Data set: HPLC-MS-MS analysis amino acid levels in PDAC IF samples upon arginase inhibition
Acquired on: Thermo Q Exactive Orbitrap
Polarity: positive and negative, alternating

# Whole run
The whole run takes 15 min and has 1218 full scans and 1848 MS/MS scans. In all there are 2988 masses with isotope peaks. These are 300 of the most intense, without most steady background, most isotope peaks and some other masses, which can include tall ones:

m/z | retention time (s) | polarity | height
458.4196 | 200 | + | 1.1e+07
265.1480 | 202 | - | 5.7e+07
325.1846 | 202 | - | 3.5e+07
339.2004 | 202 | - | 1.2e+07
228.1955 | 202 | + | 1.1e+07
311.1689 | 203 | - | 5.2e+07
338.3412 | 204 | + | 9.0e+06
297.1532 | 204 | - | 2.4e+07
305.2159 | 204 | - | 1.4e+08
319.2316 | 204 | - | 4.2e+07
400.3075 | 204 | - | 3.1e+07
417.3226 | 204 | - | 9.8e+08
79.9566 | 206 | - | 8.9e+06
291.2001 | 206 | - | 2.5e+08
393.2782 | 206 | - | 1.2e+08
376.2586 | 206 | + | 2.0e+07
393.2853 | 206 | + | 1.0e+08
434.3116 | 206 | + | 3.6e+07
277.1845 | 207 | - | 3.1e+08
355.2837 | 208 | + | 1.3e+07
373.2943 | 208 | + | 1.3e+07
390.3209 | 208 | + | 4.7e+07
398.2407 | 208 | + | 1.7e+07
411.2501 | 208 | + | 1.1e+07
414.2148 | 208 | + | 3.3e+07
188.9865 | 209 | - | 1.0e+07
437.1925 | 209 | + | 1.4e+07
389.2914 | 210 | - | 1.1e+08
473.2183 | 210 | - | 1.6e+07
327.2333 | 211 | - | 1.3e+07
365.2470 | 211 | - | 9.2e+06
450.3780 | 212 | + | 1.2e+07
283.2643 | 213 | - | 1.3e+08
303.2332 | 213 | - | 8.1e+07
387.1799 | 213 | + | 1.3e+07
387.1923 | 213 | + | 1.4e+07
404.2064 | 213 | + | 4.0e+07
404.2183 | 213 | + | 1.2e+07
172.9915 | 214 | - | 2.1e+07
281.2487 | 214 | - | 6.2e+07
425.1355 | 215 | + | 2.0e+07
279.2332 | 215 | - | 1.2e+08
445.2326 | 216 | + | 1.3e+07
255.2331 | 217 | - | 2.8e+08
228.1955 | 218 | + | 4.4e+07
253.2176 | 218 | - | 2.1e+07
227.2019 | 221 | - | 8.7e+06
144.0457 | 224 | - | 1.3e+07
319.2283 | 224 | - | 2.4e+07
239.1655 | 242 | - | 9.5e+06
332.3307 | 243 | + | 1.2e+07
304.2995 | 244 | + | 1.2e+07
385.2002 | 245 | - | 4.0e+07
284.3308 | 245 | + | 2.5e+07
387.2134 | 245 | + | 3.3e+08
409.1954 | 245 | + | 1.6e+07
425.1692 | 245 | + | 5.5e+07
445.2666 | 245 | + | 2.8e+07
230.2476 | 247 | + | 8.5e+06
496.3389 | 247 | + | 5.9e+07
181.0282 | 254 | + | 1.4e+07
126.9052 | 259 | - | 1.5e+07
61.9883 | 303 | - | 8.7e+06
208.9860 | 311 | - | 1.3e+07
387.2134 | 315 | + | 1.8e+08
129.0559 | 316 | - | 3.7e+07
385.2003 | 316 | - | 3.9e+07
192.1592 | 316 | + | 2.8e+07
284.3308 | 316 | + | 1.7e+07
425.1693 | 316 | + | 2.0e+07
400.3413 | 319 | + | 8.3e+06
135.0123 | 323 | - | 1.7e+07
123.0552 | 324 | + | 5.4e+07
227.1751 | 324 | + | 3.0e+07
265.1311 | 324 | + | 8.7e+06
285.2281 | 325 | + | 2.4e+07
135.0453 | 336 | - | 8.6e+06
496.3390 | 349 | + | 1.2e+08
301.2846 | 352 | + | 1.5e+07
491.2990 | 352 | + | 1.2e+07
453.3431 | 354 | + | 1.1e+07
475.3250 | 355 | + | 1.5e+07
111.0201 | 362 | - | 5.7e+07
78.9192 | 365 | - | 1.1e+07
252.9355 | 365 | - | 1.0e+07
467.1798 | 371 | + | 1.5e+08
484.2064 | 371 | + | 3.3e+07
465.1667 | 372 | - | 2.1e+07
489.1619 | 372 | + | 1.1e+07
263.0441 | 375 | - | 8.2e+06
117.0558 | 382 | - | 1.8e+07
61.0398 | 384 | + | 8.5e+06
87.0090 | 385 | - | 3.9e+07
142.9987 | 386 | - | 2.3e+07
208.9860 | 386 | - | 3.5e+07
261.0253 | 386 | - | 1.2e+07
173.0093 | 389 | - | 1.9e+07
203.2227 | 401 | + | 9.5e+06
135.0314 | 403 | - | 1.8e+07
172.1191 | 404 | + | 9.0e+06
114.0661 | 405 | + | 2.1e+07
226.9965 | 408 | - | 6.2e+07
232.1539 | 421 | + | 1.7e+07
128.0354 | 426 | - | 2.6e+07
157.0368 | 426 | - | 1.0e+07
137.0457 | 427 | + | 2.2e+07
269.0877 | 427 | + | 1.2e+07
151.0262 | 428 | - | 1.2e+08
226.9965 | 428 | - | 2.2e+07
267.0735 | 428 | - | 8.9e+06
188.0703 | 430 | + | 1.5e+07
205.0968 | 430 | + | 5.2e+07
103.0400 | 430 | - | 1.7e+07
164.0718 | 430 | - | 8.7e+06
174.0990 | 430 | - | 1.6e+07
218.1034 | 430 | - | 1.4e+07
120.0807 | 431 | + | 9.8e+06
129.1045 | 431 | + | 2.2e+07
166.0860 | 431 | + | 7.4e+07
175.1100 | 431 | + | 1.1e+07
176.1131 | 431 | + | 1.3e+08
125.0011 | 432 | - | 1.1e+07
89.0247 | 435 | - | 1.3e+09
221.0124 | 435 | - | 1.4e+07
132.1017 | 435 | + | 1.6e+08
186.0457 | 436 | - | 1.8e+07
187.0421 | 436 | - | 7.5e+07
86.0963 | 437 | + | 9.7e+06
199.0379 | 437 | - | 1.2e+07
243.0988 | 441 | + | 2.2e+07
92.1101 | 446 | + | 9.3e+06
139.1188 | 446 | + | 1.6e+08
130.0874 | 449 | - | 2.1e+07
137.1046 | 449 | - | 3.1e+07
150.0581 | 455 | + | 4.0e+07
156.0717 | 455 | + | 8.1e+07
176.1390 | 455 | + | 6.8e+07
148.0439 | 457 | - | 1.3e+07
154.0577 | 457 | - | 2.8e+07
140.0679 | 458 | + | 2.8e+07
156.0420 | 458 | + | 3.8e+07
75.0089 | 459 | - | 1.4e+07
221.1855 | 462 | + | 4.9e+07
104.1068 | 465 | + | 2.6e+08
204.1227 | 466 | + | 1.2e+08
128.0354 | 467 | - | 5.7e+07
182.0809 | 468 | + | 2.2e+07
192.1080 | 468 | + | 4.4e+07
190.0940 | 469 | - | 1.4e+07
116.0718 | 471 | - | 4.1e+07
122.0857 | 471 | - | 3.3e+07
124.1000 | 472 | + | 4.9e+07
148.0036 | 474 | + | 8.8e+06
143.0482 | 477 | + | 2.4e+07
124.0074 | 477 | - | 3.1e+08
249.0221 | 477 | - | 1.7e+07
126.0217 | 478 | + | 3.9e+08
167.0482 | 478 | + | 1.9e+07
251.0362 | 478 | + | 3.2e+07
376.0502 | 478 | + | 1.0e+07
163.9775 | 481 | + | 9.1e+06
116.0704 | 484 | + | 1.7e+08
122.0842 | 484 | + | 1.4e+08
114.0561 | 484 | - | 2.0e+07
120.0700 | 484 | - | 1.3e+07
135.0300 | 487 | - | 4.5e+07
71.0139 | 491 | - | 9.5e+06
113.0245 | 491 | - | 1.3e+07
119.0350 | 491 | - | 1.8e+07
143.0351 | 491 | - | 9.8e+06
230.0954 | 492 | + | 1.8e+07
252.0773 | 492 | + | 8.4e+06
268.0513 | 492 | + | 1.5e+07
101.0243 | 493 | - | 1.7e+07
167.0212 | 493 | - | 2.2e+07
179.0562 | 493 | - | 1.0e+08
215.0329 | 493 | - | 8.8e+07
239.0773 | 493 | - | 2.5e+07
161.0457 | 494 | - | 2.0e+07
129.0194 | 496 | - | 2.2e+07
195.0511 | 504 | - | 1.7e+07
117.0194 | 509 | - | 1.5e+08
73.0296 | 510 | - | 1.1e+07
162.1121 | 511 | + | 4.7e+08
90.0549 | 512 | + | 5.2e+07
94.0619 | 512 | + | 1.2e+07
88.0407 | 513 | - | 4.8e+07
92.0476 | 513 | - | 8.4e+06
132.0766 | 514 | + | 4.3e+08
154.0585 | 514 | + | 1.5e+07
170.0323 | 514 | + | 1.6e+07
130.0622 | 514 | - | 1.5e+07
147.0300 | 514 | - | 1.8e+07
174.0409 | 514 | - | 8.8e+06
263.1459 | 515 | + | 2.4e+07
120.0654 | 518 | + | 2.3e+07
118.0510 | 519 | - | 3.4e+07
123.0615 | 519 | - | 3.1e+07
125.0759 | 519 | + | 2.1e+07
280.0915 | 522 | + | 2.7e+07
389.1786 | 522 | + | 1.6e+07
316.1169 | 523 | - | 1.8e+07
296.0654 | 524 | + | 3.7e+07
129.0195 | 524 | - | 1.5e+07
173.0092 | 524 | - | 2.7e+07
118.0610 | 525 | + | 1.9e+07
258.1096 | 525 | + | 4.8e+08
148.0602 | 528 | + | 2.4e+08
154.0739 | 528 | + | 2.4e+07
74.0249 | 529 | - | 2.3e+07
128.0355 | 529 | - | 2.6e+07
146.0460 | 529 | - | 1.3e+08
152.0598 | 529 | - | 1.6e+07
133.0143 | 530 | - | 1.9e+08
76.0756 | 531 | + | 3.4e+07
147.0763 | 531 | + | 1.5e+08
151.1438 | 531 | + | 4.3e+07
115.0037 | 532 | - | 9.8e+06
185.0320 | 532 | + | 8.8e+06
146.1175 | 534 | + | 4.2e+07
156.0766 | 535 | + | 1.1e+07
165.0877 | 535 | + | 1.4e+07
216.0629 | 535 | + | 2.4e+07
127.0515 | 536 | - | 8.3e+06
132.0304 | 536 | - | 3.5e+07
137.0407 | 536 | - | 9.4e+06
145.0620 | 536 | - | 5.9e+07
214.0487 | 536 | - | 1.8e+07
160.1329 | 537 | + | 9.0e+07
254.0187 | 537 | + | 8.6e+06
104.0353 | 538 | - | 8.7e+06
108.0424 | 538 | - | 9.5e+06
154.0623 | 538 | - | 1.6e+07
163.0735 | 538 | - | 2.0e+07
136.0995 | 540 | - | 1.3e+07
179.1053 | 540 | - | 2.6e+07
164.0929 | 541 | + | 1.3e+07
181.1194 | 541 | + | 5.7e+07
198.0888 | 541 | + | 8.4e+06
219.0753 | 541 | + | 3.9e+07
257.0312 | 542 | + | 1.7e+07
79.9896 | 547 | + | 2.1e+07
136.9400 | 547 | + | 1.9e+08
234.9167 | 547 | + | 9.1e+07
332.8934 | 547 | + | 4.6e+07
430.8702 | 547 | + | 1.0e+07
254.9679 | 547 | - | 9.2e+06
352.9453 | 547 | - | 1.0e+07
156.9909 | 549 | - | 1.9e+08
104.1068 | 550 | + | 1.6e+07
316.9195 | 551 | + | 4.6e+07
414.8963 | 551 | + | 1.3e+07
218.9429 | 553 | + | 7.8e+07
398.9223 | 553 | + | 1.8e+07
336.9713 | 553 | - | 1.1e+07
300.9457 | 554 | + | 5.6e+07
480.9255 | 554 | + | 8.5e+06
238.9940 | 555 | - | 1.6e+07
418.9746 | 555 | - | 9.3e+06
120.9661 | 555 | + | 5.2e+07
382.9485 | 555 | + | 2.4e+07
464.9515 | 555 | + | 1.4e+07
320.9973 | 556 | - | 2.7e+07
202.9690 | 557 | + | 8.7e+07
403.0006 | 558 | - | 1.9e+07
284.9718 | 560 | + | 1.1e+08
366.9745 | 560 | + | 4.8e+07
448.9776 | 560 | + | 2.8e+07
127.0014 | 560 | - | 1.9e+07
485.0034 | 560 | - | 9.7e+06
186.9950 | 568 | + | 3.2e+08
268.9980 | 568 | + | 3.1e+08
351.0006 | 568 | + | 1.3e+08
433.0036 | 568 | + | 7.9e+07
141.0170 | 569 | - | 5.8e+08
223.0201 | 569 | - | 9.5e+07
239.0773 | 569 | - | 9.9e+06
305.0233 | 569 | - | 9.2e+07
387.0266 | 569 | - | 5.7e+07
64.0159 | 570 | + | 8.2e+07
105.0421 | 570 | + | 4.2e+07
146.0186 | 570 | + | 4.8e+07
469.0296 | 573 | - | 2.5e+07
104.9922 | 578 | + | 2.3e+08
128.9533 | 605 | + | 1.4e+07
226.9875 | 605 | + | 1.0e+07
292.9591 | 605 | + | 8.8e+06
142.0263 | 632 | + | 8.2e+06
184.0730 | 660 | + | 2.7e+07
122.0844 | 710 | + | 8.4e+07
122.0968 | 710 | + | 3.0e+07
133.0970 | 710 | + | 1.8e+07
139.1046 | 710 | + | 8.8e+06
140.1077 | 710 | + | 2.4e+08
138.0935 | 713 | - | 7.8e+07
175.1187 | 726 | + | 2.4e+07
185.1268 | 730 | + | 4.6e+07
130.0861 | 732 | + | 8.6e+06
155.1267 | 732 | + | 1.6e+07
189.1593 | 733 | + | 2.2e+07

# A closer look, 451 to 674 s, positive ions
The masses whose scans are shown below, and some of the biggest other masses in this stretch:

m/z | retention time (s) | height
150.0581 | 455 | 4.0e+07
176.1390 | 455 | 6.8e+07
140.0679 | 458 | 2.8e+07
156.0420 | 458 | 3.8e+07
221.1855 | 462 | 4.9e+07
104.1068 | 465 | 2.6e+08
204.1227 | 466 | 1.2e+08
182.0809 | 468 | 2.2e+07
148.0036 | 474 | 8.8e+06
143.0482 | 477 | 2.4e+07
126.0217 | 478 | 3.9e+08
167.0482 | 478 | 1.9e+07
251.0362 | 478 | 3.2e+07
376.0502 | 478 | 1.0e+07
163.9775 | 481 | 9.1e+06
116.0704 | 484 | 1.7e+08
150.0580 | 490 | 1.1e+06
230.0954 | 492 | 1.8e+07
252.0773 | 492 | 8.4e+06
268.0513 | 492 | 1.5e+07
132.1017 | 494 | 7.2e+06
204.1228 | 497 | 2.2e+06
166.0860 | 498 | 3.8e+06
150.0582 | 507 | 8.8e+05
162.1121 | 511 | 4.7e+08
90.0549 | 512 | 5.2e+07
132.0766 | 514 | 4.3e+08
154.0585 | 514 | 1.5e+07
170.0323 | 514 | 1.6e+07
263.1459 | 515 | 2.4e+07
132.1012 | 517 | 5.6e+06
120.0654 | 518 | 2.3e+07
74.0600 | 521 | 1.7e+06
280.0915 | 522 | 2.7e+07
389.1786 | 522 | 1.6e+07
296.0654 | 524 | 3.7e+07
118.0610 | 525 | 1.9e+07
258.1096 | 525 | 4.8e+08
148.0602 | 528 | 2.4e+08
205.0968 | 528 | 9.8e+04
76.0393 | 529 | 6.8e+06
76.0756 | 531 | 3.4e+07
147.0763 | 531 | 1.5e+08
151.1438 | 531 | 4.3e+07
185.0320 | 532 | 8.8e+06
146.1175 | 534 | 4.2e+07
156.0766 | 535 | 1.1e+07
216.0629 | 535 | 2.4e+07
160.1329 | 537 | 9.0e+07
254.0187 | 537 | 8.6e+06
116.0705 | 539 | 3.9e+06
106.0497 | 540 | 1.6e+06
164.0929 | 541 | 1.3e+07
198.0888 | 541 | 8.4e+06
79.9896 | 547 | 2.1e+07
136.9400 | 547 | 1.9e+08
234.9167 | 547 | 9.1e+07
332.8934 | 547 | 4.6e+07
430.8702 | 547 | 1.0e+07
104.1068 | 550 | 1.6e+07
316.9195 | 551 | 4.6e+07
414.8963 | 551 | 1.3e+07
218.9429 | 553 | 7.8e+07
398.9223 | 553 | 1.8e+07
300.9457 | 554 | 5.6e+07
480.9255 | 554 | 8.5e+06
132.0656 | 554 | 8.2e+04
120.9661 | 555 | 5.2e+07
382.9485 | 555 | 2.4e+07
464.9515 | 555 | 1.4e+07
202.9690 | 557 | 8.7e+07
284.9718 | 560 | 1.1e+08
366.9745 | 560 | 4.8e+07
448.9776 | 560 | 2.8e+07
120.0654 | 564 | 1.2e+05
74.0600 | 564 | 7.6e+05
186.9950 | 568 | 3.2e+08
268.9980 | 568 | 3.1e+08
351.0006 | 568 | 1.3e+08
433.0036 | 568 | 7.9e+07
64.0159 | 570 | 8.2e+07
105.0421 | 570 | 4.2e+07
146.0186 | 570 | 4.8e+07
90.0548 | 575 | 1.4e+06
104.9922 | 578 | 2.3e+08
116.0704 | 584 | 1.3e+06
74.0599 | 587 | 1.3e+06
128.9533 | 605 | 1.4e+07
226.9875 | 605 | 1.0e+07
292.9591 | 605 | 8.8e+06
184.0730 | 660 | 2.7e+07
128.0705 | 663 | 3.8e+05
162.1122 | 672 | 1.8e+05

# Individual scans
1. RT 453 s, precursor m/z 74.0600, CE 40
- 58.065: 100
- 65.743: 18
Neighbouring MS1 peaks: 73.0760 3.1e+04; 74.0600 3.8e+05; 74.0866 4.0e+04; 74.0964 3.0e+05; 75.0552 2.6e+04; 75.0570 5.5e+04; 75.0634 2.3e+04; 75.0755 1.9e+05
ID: Composition C3H8NO+; not identified further. Possibly formed in the source.

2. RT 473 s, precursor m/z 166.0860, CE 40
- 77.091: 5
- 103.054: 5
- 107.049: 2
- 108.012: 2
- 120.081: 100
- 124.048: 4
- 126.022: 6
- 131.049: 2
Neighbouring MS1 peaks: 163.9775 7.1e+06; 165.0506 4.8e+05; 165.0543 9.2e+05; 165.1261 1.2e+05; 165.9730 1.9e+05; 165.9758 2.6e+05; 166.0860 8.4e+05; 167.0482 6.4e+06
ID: Best structure, with high confidence: Phenylalanine, NC(Cc1ccccc1)C(=O)O (C9H11NO2, [M+H]+). Confidence 0.93. Class: Carboxylic acids and derivatives.
Assigned peaks:
120.081 C8H10N+ phenylalanine immonium
103.054 C8H7+ loss of CH5NO2
Structure candidates for C9H11NO2 [M+H]+, most likely first:
Phenylalanine, NC(Cc1ccccc1)C(=O)O: 0.93
none of these: 0.07

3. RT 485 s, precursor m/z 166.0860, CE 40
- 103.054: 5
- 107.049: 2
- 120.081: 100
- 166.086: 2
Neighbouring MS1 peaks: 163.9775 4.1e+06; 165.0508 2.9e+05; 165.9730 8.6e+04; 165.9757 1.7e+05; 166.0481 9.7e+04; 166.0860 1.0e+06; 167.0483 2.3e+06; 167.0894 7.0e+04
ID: Level 2: Phenylalanine | C9H11NO2 | [M+H]+ | NC(Cc1ccccc1)C(=O)O Isomers are not excluded.
Assigned peaks:
166.086 precursor
120.081 C8H10N+ loss of CH2O2
107.049 C7H7O+ loss of C2H5NO
103.054 C8H7+ loss of CH5NO2

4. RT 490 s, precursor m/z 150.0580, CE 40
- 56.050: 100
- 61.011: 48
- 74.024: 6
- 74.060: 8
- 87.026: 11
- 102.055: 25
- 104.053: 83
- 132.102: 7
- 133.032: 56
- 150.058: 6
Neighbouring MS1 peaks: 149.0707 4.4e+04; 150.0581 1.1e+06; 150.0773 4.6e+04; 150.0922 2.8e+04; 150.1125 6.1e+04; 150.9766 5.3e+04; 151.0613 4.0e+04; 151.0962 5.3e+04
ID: Methionine, C5H11NO2S, [M+H]+, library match (level 2). SMILES OC(=O)C(N)CCSC.
Assigned peaks:
150.058 precursor
133.032 C5H9O2S+ loss of NH3
104.053 C4H10NS+ loss of CH2O2
102.055 C4H8NO2+ loss of CH4S
87.026 C4H7S+ loss of CH5NO2
74.060 C3H8NO+ loss of C2H4OS
74.024 C2H4NO2+ loss of C3H8S
61.011 C2H5S+ loss of C3H7NO2
56.050 C3H6N+ loss of C2H6O2S

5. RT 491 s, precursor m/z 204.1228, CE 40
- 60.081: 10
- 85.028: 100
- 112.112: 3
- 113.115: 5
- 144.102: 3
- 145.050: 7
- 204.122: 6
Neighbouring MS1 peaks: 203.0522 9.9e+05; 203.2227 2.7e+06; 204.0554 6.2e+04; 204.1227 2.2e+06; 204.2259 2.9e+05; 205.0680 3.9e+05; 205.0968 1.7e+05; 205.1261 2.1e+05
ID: Composition C9H18NO4+; not identified further. Confidence 1.00. Class: Carboxylic acids and derivatives.
Assigned peaks:
204.122 precursor
145.050 C6H9O4+ loss of C3H9N
85.028 C4H5O2+
60.081 C3H10N+

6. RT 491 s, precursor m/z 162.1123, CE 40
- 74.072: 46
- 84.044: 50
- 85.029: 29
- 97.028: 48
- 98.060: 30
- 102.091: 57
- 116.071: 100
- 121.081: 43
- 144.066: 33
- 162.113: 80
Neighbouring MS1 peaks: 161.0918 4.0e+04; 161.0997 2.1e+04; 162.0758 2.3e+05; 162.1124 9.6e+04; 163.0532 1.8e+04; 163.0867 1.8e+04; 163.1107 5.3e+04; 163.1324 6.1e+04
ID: Composition C7H16NO3+; not identified further. Confidence 0.99.
Assigned peaks:
162.113 precursor
116.071 C5H10NO2+ loss of C2H6O
102.091 C5H12NO+ loss of C2H4O2
98.060 C5H8NO+
85.029 C4H5O2+
84.044 C4H6NO+

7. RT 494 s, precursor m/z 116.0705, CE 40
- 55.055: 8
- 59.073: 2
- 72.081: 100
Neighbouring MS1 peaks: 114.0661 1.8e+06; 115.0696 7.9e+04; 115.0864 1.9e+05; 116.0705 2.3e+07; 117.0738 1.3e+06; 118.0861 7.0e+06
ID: Composition C5H10NO2+; not identified further. Confidence 1.00.
Assigned peaks:
72.081 C4H10N+ loss of CO2
55.055 C4H7+ loss of CH3NO2

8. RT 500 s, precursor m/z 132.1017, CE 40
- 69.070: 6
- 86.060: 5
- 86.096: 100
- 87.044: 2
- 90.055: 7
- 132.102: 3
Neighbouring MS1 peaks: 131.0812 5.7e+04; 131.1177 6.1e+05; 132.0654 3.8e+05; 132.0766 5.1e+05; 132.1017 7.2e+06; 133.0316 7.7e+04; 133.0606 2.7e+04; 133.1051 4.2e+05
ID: Likely formula C6H13NO2 ([M+H]+, ion C6H14NO2+). Confidence 0.96. Class: Carboxylic acids and derivatives.
Assigned peaks:
132.102 precursor
90.055 C3H8NO2+ loss of C3H6
86.096 C5H12N+ loss of CH2O2
86.060 C4H8NO+ loss of C2H6O
69.070 C5H9+ loss of CH5NO2
Structure candidates for C6H13NO2 [M+H]+, most likely first:
Leucine, CC(C)CC(N)C(=O)O: 0.27
Isoleucine, CCC(C)C(N)C(=O)O: 0.06
none of these: 0.67

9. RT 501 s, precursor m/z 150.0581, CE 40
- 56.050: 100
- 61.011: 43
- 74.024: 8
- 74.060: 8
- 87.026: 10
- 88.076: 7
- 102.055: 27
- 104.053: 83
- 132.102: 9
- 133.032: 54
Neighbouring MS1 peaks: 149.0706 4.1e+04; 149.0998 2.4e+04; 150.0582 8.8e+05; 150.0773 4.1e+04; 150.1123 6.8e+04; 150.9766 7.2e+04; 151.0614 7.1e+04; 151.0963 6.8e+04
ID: [M+H]+ of Methionine (C5H11NO2S); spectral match. OC(=O)C(N)CCSC.
Assigned peaks:
133.032 C5H9O2S+ loss of NH3
104.053 C4H10NS+ loss of CH2O2
102.055 C4H8NO2+ loss of CH4S
87.026 C4H7S+ loss of CH5NO2
74.060 C3H8NO+ loss of C2H4OS
74.024 C2H4NO2+ loss of C3H8S
61.011 C2H5S+ loss of C3H7NO2
56.050 C3H6N+ loss of C2H6O2S

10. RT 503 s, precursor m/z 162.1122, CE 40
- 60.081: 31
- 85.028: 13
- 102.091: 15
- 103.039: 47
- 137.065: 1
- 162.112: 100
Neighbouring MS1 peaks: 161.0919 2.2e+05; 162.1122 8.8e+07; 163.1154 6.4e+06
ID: Composition C7H16NO3+; not identified further. Confidence 1.00.
Assigned peaks:
162.112 precursor
103.039 C4H7O3+ loss of C3H9N
102.091 C5H12NO+ loss of C2H4O2
85.028 C4H5O2+
60.081 C3H10N+

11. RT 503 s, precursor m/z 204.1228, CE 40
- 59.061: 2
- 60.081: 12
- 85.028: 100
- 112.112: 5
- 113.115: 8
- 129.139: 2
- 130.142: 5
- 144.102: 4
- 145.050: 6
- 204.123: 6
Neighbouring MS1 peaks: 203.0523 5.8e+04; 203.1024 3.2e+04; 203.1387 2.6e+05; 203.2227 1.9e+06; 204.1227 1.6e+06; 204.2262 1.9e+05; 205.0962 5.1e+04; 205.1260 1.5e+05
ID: Composition C9H18NO4+; not identified further. Confidence 1.00. Class: Carboxylic acids and derivatives.
Assigned peaks:
204.123 precursor
145.050 C6H9O4+ loss of C3H9N
112.112 C7H14N+ loss of C2H4O4
85.028 C4H5O2+
60.081 C3H10N+

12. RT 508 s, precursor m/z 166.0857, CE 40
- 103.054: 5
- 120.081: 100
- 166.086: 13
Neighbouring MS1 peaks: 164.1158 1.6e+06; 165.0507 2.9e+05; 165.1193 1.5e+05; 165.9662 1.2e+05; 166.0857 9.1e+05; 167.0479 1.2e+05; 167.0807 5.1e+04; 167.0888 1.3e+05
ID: Best structure, with high confidence: Phenylalanine, NC(Cc1ccccc1)C(=O)O (C9H11NO2, [M+H]+). Confidence 0.94. Class: Carboxylic acids and derivatives.
Assigned peaks:
166.086 precursor
120.081 C8H10N+ phenylalanine immonium
103.054 C8H7+ loss of CH5NO2
Structure candidates for C9H11NO2 [M+H]+, most likely first:
Phenylalanine, NC(Cc1ccccc1)C(=O)O: 0.94
none of these: 0.06

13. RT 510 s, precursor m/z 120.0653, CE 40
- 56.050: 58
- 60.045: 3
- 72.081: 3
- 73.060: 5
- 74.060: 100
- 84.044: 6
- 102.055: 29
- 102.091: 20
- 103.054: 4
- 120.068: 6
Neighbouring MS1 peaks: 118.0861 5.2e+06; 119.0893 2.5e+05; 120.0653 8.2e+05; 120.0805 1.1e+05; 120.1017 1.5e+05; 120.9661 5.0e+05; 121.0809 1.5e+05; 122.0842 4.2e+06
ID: Likely formula C4H9NO3 ([M+H]+, ion C4H10NO3+). Confidence 0.99.
Assigned peaks:
102.055 C4H8NO2+ loss of H2O
84.044 C4H6NO+ loss of 2 H2O
74.060 C3H8NO+ loss of CH2O2
56.050 C3H6N+ loss of CH2O2 + H2O
Structure candidates for C4H9NO3 [M+H]+, most likely first:
threonine, CC(O)C(N)C(=O)O: 0.16
none of these: 0.84

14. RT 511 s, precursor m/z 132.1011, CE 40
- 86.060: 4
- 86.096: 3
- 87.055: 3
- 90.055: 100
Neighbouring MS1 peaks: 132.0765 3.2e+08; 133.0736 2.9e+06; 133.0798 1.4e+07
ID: Likely formula C6H13NO2 ([M+H]+, ion C6H14NO2+). Confidence 0.97. Class: Carboxylic acids and derivatives.
Assigned peaks:
90.055 C3H8NO2+ loss of C3H6
Structure candidates for C6H13NO2 [M+H]+, most likely first:
2-(propan-2-ylamino)propanoic acid, CC(C)NC(C)C(=O)O: 0.05
Leucine, CC(C)CC(N)C(=O)O: 0.05
none of these: 0.90

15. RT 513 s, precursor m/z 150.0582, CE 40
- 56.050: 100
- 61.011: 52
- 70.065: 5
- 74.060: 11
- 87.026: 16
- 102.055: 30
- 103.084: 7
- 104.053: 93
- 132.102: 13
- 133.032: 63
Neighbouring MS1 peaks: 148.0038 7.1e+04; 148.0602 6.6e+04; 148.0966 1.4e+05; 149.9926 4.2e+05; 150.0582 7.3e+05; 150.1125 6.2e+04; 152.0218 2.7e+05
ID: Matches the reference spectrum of Methionine. Formula C5H11NO2S, ion [M+H]+, structure CSCCC(N)C(=O)O. Regioisomers cannot be ruled out by MS2. Class: Organic acids and derivatives / Carboxylic acids and derivatives.
Assigned peaks:
133.032 C5H9O2S+ loss of NH3
104.053 C4H10NS+ loss of CH2O2
102.055 C4H8NO2+ loss of CH4S
87.026 C4H7S+ loss of CH5NO2
74.060 C3H8NO+ loss of C2H4OS
61.011 C2H5S+ loss of C3H7NO2
56.050 C3H6N+ loss of C2H6O2S

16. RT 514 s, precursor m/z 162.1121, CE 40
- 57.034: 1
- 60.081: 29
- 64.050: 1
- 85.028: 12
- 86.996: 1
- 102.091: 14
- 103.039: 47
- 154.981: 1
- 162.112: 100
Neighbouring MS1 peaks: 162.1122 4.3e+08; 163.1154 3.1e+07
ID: Composition C7H16NO3+; not identified further. Confidence 1.00.
Assigned peaks:
162.112 precursor
103.039 C4H7O3+ loss of C3H9N
102.091 C5H12NO+ loss of C2H4O2
85.028 C4H5O2+
60.081 C3H10N+

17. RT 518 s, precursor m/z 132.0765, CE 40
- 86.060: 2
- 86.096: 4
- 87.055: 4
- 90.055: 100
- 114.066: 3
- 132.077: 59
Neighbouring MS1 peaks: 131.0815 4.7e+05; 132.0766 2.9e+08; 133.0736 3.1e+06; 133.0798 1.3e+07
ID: Likely Creatine, CN(CC(=O)O)C(=N)N (C4H9N3O2, [M+H]+). Confidence 0.88. Class: Carboxylic acids and derivatives.
Assigned peaks:
132.077 precursor
90.055 C3H8NO2+ loss of CH2N2
Structure candidates for C4H9N3O2 [M+H]+, most likely first:
Creatine, CN(CC(=O)O)C(=N)N: 0.88
none of these: 0.12

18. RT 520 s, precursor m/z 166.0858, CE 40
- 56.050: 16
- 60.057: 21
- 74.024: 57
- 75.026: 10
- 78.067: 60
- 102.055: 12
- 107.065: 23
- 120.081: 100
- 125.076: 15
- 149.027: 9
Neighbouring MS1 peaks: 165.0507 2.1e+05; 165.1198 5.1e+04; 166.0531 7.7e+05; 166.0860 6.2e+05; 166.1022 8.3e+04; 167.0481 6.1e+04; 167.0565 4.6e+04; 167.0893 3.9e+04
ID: Likely Phenylalanine, NC(Cc1ccccc1)C(=O)O (C9H11NO2, [M+H]+). Confidence 0.83. Class: Carboxylic acids and derivatives. The spectrum may be mixed.
Assigned peaks:
120.081 C8H10N+ phenylalanine immonium
102.055 C4H8NO2+ loss of C5H4
74.024 C2H4NO2+ loss of C7H8
56.050 C3H6N+
Structure candidates for C9H11NO2 [M+H]+, most likely first:
Phenylalanine, NC(Cc1ccccc1)C(=O)O: 0.83
2-amino-2-cyclohepta-2,4,6-trien-1-ylacetic acid, NC(C(=O)O)C1C=CC=CC=C1: 0.03
none of these: 0.14

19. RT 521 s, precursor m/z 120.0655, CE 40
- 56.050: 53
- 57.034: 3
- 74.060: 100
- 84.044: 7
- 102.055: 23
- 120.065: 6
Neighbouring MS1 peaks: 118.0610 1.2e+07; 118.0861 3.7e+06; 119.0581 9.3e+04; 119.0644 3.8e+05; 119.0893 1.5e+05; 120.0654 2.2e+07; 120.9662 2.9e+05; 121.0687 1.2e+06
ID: Likely formula C4H9NO3 ([M+H]+, ion C4H10NO3+). Confidence 1.00. Class: Carboxylic acids and derivatives.
Assigned peaks:
120.065 precursor
102.055 C4H8NO2+ loss of H2O
84.044 C4H6NO+ loss of 2 H2O
74.060 C3H8NO+ loss of CH2O2
56.050 C3H6N+ loss of CH2O2 + H2O
Structure candidates for C4H9NO3 [M+H]+, most likely first:
threonine, CC(O)C(N)C(=O)O: 0.16
none of these: 0.84

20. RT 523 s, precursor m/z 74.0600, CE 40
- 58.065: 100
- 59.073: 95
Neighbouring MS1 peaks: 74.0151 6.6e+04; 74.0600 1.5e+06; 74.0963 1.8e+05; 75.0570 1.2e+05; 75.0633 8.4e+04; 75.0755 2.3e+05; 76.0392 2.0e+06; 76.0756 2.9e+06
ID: Composition C3H8NO+; not identified further.

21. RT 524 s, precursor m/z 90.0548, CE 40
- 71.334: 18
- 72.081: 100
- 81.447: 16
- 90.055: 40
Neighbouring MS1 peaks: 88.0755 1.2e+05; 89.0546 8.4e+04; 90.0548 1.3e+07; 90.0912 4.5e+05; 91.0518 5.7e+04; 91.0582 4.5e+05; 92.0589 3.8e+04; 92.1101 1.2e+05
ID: Appears at about the same time as scan 17, whose fragments include this mass, so it may be a piece broken off in the ion source. Going by this scan only: Composition C3H8NO2+; not identified further. This scan alone may not settle the call. Some main peaks are unassigned, so the spectrum may be mixed.

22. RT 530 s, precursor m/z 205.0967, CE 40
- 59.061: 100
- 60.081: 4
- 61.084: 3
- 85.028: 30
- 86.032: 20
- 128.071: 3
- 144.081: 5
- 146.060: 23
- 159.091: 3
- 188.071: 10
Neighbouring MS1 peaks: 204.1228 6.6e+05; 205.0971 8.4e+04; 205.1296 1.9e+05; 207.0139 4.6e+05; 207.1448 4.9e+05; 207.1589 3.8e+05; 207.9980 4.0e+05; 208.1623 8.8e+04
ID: [M+H]+ of C11H12N2O2; best candidate, uncertain: Tryptophan, NC(Cc1c[nH]c2ccccc12)C(=O)O. Confidence 0.52. The spectrum may be mixed.
Assigned peaks:
188.071 C11H10NO2+ loss of NH3
146.060 C9H8NO+ loss of C2H5NO
144.081 C10H10N+ loss of CH3NO2
85.028 C4H5O2+
59.061 C2H7N2+
Structure candidates for C11H12N2O2 [M+H]+, most likely first:
Tryptophan, NC(Cc1c[nH]c2ccccc12)C(=O)O: 0.52
none of these: 0.48

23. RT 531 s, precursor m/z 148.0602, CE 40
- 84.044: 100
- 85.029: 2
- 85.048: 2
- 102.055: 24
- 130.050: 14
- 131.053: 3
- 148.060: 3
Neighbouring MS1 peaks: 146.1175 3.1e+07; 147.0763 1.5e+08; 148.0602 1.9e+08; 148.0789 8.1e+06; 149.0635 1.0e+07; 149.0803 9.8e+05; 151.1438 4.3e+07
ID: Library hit: glutamic acid; C5H9NO4; [M+H]+; NC(CCC(=O)O)C(=O)O.
Assigned peaks:
148.060 precursor
130.050 C5H8NO3+ loss of H2O
102.055 C4H8NO2+ loss of CH2O2
85.029 C4H5O2+ loss of CH5NO2
84.044 C4H6NO+ loss of CH2O2 + H2O

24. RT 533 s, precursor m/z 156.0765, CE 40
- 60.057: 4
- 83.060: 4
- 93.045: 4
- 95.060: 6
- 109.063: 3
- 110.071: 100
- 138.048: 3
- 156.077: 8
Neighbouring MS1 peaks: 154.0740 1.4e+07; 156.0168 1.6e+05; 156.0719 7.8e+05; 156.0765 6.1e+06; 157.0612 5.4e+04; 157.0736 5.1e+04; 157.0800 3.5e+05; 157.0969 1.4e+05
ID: C6H9N3O2, seen as [M+H]+. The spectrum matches histidine, c1(CC(N)C(=O)O)cnc[nH]1 (MSI level 2). Isomers are not excluded. (Carboxylic acids and derivatives).
Assigned peaks:
156.077 precursor
110.071 C5H8N3+ histidine immonium
95.060 C5H7N2+ loss of CH3NO2
93.045 C5H5N2+ loss of CH5NO2
83.060 C4H7N2+ (*Cc1cnc[nH]1)

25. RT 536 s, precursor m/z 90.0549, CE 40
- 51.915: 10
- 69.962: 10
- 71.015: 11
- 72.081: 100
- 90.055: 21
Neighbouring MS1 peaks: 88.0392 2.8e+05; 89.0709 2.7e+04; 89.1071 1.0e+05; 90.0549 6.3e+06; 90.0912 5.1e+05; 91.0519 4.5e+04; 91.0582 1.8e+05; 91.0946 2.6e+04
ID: This mass peaks at the same time as that of scan 17, which has this ion among its fragments, so it may be a piece broken off in the ion source. Going by this scan only: Composition C3H8NO2+; not identified further. Some main peaks are unassigned, so the spectrum may be mixed.

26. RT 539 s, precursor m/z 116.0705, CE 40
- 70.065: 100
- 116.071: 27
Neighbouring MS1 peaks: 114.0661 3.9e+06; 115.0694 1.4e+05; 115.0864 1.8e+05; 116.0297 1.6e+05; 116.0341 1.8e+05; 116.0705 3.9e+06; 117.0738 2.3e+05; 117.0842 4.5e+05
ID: [M+H]+ of C5H9NO2; probably Proline, O=C(O)C1CCCN1 or a near isomer. Confidence 0.78. Class: Carboxylic acids and derivatives.
Assigned peaks:
116.071 precursor
70.065 C4H8N+ loss of CH2O2
Structure candidates for C5H9NO2 [M+H]+, most likely first:
Proline, O=C(O)C1CCCN1: 0.39
none of these: 0.61

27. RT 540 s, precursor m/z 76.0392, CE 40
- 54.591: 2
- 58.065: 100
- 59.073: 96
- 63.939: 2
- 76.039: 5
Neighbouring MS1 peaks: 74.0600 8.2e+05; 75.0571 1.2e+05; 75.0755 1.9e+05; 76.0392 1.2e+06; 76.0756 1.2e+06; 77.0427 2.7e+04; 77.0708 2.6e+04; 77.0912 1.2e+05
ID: Composition C2H6NO2+; not identified further. Some main peaks are unassigned, so the spectrum may be mixed. The spectrum may be mixed.

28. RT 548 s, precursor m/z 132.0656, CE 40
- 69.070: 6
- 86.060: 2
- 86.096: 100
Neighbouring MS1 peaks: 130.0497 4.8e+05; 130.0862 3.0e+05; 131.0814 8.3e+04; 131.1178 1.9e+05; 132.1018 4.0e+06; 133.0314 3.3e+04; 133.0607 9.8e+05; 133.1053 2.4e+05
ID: Composition C5H10NO3+; not identified further. Some main peaks are unassigned, so the spectrum may be mixed. The spectrum may be mixed.

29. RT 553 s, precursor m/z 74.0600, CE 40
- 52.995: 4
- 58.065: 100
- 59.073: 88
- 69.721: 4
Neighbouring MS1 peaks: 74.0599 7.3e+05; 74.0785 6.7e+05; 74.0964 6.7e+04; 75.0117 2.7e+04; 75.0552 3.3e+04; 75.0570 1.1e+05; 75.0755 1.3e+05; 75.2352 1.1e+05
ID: Composition C3H8NO+; not identified further. The spectrum may be mixed.

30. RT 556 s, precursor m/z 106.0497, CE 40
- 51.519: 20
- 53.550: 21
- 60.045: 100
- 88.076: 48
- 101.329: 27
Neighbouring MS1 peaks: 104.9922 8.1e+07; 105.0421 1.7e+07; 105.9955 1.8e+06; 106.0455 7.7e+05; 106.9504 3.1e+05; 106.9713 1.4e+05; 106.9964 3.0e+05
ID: Composition C3H8NO3+; not identified further. This scan alone may not settle the call. Some main peaks are unassigned, so the spectrum may be mixed. The spectrum may be mixed.

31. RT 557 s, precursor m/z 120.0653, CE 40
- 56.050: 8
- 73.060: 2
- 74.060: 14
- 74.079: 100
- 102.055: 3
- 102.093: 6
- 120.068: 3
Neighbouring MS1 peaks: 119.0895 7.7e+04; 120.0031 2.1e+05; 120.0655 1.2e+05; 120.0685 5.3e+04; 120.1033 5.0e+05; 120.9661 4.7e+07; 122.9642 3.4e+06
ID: Composition C4H10NO3+; not identified further. Some main peaks are unassigned, so the spectrum may be mixed. The spectrum may be mixed.

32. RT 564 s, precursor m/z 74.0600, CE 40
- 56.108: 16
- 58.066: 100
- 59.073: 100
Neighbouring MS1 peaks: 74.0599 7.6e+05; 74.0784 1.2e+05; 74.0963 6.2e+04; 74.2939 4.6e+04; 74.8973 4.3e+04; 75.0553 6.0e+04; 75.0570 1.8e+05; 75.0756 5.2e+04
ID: Composition C3H8NO+; not identified further. Some main peaks are unassigned, so the spectrum may be mixed.

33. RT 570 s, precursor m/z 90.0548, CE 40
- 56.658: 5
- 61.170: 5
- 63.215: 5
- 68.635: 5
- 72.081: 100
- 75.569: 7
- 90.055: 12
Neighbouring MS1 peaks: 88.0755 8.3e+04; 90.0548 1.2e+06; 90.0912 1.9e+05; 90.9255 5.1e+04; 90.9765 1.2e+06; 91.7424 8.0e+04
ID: Composition C3H8NO2+; not identified further. This scan alone may not settle the call. Some main peaks are unassigned, so the spectrum may be mixed.

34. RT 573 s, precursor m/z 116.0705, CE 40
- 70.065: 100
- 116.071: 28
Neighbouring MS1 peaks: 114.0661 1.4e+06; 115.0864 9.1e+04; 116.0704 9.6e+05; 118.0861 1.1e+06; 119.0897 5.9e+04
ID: Composition C5H10NO2+; not identified further. This scan alone may not settle the call. Confidence 0.98.
Assigned peaks:
116.071 precursor
70.065 C4H8N+ loss of CH2O2

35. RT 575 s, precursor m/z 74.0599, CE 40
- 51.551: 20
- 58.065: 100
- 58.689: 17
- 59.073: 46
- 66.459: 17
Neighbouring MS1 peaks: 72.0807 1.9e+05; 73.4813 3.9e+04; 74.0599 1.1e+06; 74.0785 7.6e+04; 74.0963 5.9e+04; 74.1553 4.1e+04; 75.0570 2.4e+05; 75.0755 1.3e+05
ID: Composition C3H8NO+; not identified further.

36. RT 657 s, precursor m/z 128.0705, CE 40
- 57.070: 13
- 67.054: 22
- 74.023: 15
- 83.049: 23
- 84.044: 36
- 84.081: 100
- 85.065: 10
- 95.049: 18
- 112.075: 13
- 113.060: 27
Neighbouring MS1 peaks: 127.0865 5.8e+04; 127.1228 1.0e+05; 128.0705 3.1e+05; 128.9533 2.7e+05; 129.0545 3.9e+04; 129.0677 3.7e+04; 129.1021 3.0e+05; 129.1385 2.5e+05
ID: Composition C6H10NO2+; not identified further. Confidence 0.91.
Assigned peaks:
85.065 C5H9O+ loss of HNCO
84.081 C5H10N+ loss of CO2
84.044 C4H6NO+ loss of C2H4O
83.049 C5H7O+ loss of CH3NO
74.023 C2H4NO2+ loss of C4H6
67.054 C5H7+ loss of CH3NO2
57.070 C4H9+ loss of C2HNO2

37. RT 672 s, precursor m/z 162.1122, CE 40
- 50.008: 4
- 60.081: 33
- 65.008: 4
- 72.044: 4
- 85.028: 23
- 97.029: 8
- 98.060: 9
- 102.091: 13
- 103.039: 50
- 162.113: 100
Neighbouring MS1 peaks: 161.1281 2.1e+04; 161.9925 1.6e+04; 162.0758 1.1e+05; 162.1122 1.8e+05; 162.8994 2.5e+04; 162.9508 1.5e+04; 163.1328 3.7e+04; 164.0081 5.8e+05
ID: Composition C7H16NO3+; not identified further. Confidence 1.00.
Assigned peaks:
162.113 precursor
103.039 C4H7O3+ loss of C3H9N
102.091 C5H12NO+ loss of C2H4O2
98.060 C5H8NO+
85.028 C4H5O2+
72.044 C3H6NO+ loss of C4H10O2
60.081 C3H10N+

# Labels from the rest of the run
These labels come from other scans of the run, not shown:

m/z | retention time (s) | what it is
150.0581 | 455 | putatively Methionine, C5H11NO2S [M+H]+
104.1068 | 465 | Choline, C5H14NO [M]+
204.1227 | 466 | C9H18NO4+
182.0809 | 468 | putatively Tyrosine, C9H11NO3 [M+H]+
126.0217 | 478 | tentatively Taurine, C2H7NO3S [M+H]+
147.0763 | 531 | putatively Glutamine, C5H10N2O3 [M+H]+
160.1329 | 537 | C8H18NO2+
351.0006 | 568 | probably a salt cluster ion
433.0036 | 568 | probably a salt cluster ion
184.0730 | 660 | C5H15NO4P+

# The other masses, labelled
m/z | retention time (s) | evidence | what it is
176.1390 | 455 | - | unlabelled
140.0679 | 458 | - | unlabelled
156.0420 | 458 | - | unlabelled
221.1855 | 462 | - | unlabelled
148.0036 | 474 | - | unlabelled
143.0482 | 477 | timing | probably [M+NH4]+ of the molecule that gives 126.0217 (tentatively Taurine)
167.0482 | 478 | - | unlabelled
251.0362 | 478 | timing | probably [2M+H]+ of the molecule that gives 126.0217 (tentatively Taurine)
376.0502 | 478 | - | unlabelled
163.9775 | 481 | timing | probably [M+K]+ of the molecule that gives 126.0217 (tentatively Taurine)
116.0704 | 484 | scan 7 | C5H10NO2+
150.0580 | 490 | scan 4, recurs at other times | putatively Methionine, C5H11NO2S [M+H]+ (perhaps background, or a peak's tail)
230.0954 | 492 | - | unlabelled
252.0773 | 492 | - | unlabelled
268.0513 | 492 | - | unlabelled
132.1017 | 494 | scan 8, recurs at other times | probably C6H13NO2 [M+H]+ (perhaps background, or a peak's tail)
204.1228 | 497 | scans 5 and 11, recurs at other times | C9H18NO4+ (perhaps background, or a peak's tail)
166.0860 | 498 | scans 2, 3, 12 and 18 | Phenylalanine, C9H11NO2 [M+H]+
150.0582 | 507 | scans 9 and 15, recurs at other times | putatively Methionine, C5H11NO2S [M+H]+ (perhaps background, or a peak's tail)
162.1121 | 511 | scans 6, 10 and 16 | C7H16NO3+
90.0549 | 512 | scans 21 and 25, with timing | C3H8NO2+, probably an in-source fragment of the molecule that gives 132.0766 (likely Creatine)
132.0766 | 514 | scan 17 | likely Creatine, C4H9N3O2 [M+H]+
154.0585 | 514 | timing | probably [M+Na]+ of the molecule that gives 132.0766 (likely Creatine)
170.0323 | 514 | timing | probably [M+K]+ of the molecule that gives 132.0766 (likely Creatine)
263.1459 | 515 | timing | probably [2M+H]+ of the molecule that gives 132.0766 (likely Creatine)
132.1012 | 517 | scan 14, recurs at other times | probably C6H13NO2 [M+H]+ (perhaps background, or a peak's tail)
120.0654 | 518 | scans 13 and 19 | probably C4H9NO3 [M+H]+
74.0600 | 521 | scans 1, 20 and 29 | probably C3H8NO+
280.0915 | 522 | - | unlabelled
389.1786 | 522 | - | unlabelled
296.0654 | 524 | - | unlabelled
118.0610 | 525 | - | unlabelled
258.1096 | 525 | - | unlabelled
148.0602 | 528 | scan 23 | putatively glutamic acid, C5H9NO4 [M+H]+
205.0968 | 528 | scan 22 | tentatively Tryptophan, C11H12N2O2 [M+H]+ (the spectrum may be mixed)
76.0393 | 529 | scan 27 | probably C2H6NO2+ (the spectrum may be mixed)
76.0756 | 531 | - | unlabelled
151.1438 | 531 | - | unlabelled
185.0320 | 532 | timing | probably [M+K]+ of the molecule that gives 147.0763 (putatively Glutamine)
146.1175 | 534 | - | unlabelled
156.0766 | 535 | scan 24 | putatively histidine, C6H9N3O2 [M+H]+
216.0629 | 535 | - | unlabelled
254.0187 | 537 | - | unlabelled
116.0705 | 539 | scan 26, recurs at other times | likely Proline or an isomer, C5H9NO2 [M+H]+ (perhaps background, or a peak's tail)
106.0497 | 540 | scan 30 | probably C3H8NO3+ (the spectrum may be mixed)
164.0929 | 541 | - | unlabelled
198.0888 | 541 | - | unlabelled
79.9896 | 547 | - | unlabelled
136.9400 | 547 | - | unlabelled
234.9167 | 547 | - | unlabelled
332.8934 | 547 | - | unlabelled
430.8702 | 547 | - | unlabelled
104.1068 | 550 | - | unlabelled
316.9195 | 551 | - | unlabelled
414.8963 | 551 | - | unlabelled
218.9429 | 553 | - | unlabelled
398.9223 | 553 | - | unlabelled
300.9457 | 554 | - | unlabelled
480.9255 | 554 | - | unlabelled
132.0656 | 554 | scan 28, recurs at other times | probably C5H10NO3+ (the spectrum may be mixed) (perhaps background, or a peak's tail)
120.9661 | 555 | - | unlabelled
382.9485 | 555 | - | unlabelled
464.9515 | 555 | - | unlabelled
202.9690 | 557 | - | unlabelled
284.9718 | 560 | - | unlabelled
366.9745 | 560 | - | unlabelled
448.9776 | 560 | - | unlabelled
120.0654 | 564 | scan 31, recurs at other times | probably C4H10NO3+ (the spectrum may be mixed) (perhaps background, or a peak's tail)
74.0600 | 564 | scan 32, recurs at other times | probably C3H8NO+ (the spectrum may be mixed) (perhaps background, or a peak's tail)
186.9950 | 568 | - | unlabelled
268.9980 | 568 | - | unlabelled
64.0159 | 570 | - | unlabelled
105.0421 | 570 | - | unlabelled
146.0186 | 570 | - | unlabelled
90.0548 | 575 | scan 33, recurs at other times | probably C3H8NO2+ (the spectrum may be mixed) (perhaps background, or a peak's tail)
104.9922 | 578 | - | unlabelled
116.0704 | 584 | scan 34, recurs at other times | probably C5H10NO2+ (perhaps background, or a peak's tail)
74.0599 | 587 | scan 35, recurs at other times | probably C3H8NO+ (perhaps background, or a peak's tail)
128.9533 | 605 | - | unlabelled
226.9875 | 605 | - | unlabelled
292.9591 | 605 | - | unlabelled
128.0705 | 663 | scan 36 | C6H10NO2+
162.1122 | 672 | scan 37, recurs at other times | C7H16NO3+ (perhaps background, or a peak's tail)

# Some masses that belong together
- At 478 s, 4 masses probably come from one molecule, tentatively Taurine (C2H7NO3S): 126.0217 [M+H]+, 143.0482 [M+NH4]+, 163.9775 [M+K]+ and 251.0362 [2M+H]+.
- At 514 s, 5 masses probably come from one molecule, likely Creatine (C4H9N3O2): 132.0766 [M+H]+, 154.0585 [M+Na]+, 170.0323 [M+K]+, 263.1459 [2M+H]+ and 90.0549 fragment.
- At 531 s, 2 masses probably come from one molecule, putatively Glutamine (C5H10N2O3): 147.0763 [M+H]+ and 185.0320 [M+K]+.